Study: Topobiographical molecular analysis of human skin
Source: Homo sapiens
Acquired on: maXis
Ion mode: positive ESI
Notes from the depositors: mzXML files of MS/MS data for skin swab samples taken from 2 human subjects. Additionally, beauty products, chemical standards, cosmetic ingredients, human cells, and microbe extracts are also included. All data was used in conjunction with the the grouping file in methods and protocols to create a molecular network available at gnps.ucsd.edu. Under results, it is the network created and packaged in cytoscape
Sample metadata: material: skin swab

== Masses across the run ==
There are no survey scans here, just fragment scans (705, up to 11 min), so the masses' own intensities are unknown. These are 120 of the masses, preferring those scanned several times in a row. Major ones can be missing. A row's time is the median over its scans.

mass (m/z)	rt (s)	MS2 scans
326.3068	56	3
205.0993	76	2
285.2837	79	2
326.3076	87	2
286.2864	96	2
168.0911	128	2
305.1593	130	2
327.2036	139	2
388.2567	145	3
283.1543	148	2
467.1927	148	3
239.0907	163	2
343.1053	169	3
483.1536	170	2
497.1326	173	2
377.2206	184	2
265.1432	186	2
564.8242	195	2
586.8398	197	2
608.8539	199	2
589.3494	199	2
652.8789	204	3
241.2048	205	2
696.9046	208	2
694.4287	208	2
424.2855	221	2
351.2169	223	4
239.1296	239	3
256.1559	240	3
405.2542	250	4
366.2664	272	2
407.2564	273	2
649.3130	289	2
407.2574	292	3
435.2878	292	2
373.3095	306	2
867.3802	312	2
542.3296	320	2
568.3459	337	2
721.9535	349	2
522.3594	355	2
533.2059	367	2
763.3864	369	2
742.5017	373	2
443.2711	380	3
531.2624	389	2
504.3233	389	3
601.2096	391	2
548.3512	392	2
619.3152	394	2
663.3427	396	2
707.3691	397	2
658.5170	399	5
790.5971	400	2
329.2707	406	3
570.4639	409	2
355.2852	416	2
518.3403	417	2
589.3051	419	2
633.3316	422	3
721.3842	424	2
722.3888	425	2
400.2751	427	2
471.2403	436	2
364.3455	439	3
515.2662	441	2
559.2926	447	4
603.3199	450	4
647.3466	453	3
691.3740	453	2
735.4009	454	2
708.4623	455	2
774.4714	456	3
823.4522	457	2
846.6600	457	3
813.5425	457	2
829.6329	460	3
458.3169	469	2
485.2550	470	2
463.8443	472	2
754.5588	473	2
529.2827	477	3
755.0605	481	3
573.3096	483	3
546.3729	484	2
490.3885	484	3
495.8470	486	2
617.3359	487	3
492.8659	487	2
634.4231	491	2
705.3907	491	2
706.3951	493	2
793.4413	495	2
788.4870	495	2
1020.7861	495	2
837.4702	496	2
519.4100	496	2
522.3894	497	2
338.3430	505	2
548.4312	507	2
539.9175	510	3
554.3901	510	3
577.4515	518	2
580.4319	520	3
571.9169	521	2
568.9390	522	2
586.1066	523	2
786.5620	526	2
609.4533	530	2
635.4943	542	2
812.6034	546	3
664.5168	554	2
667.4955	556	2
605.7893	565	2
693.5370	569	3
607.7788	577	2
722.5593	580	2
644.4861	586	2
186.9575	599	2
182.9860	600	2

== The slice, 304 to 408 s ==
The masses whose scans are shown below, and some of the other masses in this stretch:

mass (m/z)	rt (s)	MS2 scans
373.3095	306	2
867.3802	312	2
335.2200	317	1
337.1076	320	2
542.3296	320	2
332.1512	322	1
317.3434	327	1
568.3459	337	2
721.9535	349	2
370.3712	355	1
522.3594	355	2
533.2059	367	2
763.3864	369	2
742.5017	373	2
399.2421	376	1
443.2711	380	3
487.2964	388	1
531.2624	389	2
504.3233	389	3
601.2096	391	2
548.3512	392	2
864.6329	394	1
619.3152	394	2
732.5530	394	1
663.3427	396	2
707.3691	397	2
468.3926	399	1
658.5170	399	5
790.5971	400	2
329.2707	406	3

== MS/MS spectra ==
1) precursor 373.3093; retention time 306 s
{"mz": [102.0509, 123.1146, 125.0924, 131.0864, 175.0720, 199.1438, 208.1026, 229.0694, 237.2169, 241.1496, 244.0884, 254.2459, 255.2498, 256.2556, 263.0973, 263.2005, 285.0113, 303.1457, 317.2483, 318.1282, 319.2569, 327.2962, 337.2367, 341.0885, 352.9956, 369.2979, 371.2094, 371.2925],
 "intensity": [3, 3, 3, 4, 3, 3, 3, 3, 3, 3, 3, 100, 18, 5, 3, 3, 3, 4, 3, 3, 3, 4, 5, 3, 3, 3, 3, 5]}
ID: Tentatively CCCCCCCCCCCCCC(=O)NCCN(CCO)CC(=O)O or a related isomer (C20H40N2O4, [M+H]+). Estimated probability 0.67. Likely class: Carboxylic acids and derivatives.
Assigned peaks:
- 327.2962 = C19H39N2O2+ loss of CH2O2
- 254.2459 = C16H32NO+

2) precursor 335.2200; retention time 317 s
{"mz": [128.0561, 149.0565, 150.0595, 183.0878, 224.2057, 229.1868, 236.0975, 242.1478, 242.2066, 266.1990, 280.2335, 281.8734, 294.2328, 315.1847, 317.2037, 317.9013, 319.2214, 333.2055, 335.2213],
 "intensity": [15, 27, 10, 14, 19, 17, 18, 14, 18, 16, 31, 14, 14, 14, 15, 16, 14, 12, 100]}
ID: Best ion formula, uncertain: C20H31O4+. This scan alone may not settle the call. Some main peaks are unassigned, so the spectrum may be mixed.

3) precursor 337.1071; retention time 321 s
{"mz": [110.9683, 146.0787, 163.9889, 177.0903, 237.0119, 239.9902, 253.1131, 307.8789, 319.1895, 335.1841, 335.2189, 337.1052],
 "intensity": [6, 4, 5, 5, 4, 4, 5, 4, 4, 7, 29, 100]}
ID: Composition C18H18NaO5+; not identified further. This ion alone may not settle the call.

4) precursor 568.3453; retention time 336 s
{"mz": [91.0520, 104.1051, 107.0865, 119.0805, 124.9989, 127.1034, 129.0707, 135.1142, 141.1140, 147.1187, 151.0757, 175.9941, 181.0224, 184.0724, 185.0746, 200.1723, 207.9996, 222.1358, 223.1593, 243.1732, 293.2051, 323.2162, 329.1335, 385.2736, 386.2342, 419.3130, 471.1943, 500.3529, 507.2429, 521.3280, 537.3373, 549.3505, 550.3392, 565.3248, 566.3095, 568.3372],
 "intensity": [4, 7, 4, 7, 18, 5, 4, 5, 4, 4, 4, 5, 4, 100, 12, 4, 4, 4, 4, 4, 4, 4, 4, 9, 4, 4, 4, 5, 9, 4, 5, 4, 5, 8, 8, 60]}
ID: Tentatively the lipid LPC 22:6 (C30H50NO7P, [M+H]+). Estimated probability 0.58.
Assigned peaks:
- 568.3372 = precursor
- 323.2162 = C19H31O4+
- 184.0724 = C5H15NO4P+
- 175.9941 = CH7NO7P+
- 151.0757 = C9H11O2+
- 135.1142 = C10H15+
- 124.9989 = C2H6O4P+
- 107.0865 = C8H11+
- 104.1051 = C5H14NO+
- 91.0520 = C7H7+

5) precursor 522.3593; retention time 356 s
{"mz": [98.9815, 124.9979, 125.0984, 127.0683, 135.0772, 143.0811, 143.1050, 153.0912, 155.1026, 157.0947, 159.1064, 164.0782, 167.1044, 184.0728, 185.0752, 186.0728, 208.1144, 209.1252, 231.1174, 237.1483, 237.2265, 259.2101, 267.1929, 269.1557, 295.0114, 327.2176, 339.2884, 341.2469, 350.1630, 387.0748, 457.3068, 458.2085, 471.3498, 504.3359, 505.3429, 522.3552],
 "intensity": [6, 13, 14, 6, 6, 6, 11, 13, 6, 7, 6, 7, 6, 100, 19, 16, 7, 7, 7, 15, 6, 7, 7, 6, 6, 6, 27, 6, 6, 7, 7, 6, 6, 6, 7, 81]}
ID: Best ion formula, uncertain: C26H53NO7P+. Estimated probability 0.65. Likely class: Glycerophospholipids.
Assigned peaks:
- 522.3552 = precursor
- 457.3068 = C25H46O5P+
- 339.2884 = C21H39O3+
- 267.1929 = C16H27O3+
- 237.1483 = C14H21O3+
- 231.1174 = C18H15+
- 167.1044 = C10H15O2+
- 153.0912 = C9H13O2+
- 143.1050 = C8H15O2+
- 124.9979 = C2H6O4P+

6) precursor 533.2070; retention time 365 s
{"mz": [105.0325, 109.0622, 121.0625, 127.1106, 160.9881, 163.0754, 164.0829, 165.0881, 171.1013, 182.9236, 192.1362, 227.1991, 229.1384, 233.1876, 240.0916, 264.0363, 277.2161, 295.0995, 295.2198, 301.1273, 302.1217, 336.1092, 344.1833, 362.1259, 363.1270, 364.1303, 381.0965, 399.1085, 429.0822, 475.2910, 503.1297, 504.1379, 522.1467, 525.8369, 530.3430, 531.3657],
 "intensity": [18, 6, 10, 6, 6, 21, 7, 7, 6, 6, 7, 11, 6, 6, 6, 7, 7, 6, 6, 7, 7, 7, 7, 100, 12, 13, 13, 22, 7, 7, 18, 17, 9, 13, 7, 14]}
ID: Best ion formula, uncertain: C26H26FN8O4+. Estimated probability 0.68.
Assigned peaks:
- 240.0916 = C14H11FN3+
- 164.0829 = C5H11FN3O2+
- 127.1106 = C8H15O+
Chance of each structure for C26H25FN8O4 [M+H]+:
- C#CCN(Cc1cc2c(=O)[nH]c(C)nc2cc1C)c1ccc(C(=O)NC(CCc2nn[nH]n2)C(=O)O)c(F)c1: 0.47
- none of these: 0.53

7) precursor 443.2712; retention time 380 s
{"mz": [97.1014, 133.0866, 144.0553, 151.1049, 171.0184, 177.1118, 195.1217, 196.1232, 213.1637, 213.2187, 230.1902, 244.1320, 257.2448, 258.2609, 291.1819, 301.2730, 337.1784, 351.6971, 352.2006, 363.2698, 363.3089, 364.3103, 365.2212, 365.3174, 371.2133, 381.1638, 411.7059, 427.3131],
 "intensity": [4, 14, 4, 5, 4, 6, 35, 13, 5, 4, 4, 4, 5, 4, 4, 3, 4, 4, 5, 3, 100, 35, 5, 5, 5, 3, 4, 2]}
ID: Tentatively CCCCCCCCCCCCOCCOCCOCCOCCOS(=O)(=O)O or a related isomer (C20H42O8S, [M+H]+). Estimated probability 0.56.
Assigned peaks:
- 363.3089 = C20H43O5+ loss of SO3
- 291.1819 = C14H27O6+
- 257.2448 = C16H33O2+
- 195.1217 = C8H19O5+
- 177.1118 = C8H17O4+
- 133.0866 = C6H13O3+

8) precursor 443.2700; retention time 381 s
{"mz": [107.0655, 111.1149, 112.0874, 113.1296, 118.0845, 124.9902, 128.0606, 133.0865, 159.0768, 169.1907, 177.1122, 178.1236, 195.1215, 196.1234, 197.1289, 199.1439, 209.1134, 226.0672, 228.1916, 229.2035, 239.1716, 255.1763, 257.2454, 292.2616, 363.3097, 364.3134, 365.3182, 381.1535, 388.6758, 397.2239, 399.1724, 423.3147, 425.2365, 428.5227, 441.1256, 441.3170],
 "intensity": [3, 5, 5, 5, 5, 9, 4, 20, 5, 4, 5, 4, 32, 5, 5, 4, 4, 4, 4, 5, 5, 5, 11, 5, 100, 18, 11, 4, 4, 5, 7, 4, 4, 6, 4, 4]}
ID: Tentatively CCCCCCCCCCCCOCCOCCOCCOCCOS(=O)(=O)O or a related isomer (C20H42O8S, [M+H]+). Estimated probability 0.54.
Assigned peaks:
- 397.2239 = C18H37O7S+ loss of C2H6O
- 363.3097 = C20H43O5+ loss of SO3
- 257.2454 = C16H33O2+
- 195.1215 = C8H19O5+
- 177.1122 = C8H17O4+
- 133.0865 = C6H13O3+
- 124.9902 = C2H5O4S+
- 111.1149 = C8H15+

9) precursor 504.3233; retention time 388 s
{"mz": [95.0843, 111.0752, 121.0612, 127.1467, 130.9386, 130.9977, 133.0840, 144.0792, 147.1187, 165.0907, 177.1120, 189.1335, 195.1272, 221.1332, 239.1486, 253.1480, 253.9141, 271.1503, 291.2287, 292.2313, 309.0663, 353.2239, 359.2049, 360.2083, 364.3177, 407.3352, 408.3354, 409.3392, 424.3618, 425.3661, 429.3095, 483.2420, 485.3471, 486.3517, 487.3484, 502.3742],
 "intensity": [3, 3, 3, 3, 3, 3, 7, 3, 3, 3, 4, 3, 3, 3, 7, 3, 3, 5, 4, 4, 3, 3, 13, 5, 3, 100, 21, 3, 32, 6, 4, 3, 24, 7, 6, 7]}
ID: Tentatively C12-alkyl-5-ethoxy-sulfate, CCCCCCCCCCCCOCCOCCOCCOCCOCCOS(=O)(=O)O or a related isomer (C22H46O9S, [M+NH4]+). This scan alone may not settle the call. Estimated probability 0.53.
Assigned peaks:
- 407.3352 = C22H47O6+ loss of H3NO3S
- 291.2287 = C19H31O2+
- 239.1486 = C10H23O6+
- 133.0840 = C6H13O3+

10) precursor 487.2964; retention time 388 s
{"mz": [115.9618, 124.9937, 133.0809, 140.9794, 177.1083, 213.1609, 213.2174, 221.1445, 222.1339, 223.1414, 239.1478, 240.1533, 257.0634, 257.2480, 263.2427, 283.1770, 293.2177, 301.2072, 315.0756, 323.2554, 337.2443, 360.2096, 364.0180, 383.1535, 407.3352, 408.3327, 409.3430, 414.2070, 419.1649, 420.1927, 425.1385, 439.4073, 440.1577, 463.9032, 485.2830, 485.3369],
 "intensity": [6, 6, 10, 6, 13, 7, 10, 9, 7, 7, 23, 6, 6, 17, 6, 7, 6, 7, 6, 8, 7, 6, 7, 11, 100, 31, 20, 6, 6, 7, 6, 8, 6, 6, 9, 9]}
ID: Comes out with scan 9, and together they fit one molecule, C22H46O9S, as [M+NH4]+ there and [M+H]+ here. Tentatively C12-alkyl-5-ethoxy-sulfate, CCCCCCCCCCCCOCCOCCOCCOCCOCCOS(=O)(=O)O or a related isomer (C22H46O9S, [M+H]+). Estimated probability 0.66. Likely class: Organic sulfuric acids and derivatives. This scan alone may not settle the call.
Assigned peaks:
- 407.3352 = C22H47O6+ loss of SO3
- 323.2554 = C20H35O3+
- 257.2480 = C16H33O2+
- 213.1609 = C16H21+

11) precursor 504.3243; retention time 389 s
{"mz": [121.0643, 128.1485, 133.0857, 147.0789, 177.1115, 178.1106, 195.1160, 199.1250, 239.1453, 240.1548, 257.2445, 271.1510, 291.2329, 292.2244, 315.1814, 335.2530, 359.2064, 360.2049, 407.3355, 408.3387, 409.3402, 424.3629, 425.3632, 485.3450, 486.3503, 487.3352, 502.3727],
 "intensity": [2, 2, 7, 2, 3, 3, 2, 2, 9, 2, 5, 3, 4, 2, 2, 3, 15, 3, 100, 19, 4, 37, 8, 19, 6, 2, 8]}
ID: Best ion formula, uncertain: C22H50NO9S+. This scan alone may not settle the call. Estimated probability 0.66.
Assigned peaks:
- 407.3355 = C22H47O6+ loss of H3NO3S
- 257.2445 = C16H33O2+
- 133.0857 = C6H13O3+
Chance of each structure for C22H46O9S [M+NH4]+:
- C12-alkyl-5-ethoxy-sulfate, CCCCCCCCCCCCOCCOCCOCCOCCOCCOS(=O)(=O)O: 0.38
- none of these: 0.62

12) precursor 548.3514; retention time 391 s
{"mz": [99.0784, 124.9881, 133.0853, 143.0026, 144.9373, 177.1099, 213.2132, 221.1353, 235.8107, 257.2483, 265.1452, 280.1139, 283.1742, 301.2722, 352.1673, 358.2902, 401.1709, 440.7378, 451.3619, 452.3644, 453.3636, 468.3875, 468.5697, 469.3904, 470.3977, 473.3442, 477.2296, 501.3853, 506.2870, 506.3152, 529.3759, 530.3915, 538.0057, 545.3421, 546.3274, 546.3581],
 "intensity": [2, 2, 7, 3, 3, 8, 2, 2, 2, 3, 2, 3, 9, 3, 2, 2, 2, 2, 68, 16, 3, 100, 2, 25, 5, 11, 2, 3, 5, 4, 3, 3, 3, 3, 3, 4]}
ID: Best ion formula, uncertain: C24H54NO10S+. This scan alone may not settle the call.

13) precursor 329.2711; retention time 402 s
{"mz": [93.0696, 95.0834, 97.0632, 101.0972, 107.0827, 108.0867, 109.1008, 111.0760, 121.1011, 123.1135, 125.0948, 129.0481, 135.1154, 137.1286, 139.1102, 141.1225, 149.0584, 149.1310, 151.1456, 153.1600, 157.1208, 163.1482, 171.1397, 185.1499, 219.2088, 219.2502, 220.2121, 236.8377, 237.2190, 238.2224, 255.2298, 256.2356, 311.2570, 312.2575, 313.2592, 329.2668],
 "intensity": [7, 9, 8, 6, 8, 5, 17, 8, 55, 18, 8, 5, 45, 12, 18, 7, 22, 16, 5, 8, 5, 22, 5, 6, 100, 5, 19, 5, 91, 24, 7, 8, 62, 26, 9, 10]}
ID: Probably MG 16:1, C19H36O4, as [M+H]+. Estimated probability 0.75.
Assigned peaks:
- 329.2668 = precursor
- 311.2570 = C19H35O3+ loss of H2O
- 255.2298 = C16H31O2+ loss of C3H6O2
- 237.2190 = C16H29O+ loss of C3H8O3
- 219.2088 = C16H27+
- 163.1482 = C12H19+
- 157.1208 = C9H17O2+
- 151.1456 = C11H19+
- 149.1310 = C11H17+
- 139.1102 = C9H15O+
- 135.1154 = C10H15+
- 125.0948 = C8H13O+
- 121.1011 = C9H13+
- 109.1008 = C8H13+
- 101.0972 = C6H13O+
- 97.0632 = C6H9O+
- 95.0834 = C7H11+
- 93.0696 = C7H9+

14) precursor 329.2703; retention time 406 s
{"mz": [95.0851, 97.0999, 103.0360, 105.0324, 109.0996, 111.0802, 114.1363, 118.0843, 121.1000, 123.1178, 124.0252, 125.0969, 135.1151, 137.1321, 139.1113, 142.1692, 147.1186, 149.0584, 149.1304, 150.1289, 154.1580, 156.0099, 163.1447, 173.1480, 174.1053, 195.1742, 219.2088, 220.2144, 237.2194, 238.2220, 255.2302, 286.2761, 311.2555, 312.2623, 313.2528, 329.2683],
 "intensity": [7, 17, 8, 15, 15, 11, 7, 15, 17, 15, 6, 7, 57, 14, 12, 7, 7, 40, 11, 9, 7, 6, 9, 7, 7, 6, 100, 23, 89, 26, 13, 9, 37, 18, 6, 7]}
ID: Probably MG 16:1, C19H36O4, as [M+H]+. Estimated probability 0.80.
Assigned peaks:
- 329.2683 = precursor
- 311.2555 = C19H35O3+ loss of H2O
- 255.2302 = C16H31O2+ loss of C3H6O2
- 237.2194 = C16H29O+ loss of C3H8O3
- 219.2088 = C16H27+
- 195.1742 = C13H23O+
- 149.1304 = C11H17+
- 139.1113 = C9H15O+
- 137.1321 = C10H17+
- 135.1151 = C10H15+
- 125.0969 = C8H13O+
- 123.1178 = C9H15+
- 121.1000 = C9H13+
- 111.0802 = C7H11O+
- 109.0996 = C8H13+
- 105.0324 = C7H5O+
- 97.0999 = C7H13+
- 95.0851 = C7H11+

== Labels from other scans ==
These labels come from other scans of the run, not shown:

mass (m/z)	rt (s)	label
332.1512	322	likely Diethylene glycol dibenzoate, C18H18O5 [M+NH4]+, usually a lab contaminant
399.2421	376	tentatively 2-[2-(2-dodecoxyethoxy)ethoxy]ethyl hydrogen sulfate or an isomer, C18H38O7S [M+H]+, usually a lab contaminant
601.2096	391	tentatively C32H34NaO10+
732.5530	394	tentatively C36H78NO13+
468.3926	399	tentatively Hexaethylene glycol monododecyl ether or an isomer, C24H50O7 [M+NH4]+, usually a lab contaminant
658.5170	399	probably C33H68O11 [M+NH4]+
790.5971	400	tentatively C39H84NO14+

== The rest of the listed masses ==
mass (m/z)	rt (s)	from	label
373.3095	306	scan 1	tentatively CCCCCCCCCCCCCC(=O)NCCN(CCO)CC(=O)O or an isomer, C20H40N2O4 [M+H]+, usually a lab contaminant
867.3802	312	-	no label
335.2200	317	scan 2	tentatively C20H31O4+ (the spectrum may be mixed)
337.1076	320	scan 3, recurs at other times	probably C18H18NaO5+ (perhaps background, or a peak's tail)
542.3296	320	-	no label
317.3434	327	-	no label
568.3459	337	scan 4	tentatively LPC 22:6, C30H50NO7P [M+H]+
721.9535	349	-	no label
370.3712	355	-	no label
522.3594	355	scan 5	tentatively C26H53NO7P+
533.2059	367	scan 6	tentatively C26H26FN8O4+
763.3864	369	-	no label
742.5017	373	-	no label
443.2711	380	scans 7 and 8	tentatively CCCCCCCCCCCCOCCOCCOCCOCCOS(=O)(=O)O or an isomer, C20H42O8S [M+H]+, usually a lab contaminant
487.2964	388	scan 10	tentatively C12-alkyl-5-ethoxy-sulfate or an isomer, C22H46O9S [M+H]+, usually a lab contaminant
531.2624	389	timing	probably [M+2Na-H]+ of the molecule that gives 487.2964 (tentatively C12-alkyl-5-ethoxy-sulfate or an isomer), usually a lab contaminant
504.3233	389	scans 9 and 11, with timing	probably [M+NH4]+ of the molecule that gives 487.2964 (tentatively C12-alkyl-5-ethoxy-sulfate or an isomer), usually a lab contaminant
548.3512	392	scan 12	tentatively C24H54NO10S+
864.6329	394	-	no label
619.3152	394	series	likely an ethoxylated polymer, in a series 44.026 Da apart in neutral mass
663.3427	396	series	likely an ethoxylated polymer, in a series 44.026 Da apart in neutral mass
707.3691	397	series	likely an ethoxylated polymer, in a series 44.026 Da apart in neutral mass
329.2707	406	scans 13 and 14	likely MG 16:1, C19H36O4 [M+H]+

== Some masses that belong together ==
- At 388 s, 3 masses probably come from one molecule, tentatively C12-alkyl-5-ethoxy-sulfate or an isomer (C22H46O9S), usually a lab contaminant: 487.2964 [M+H]+, 504.3233 [M+NH4]+ and 531.2624 [M+2Na-H]+.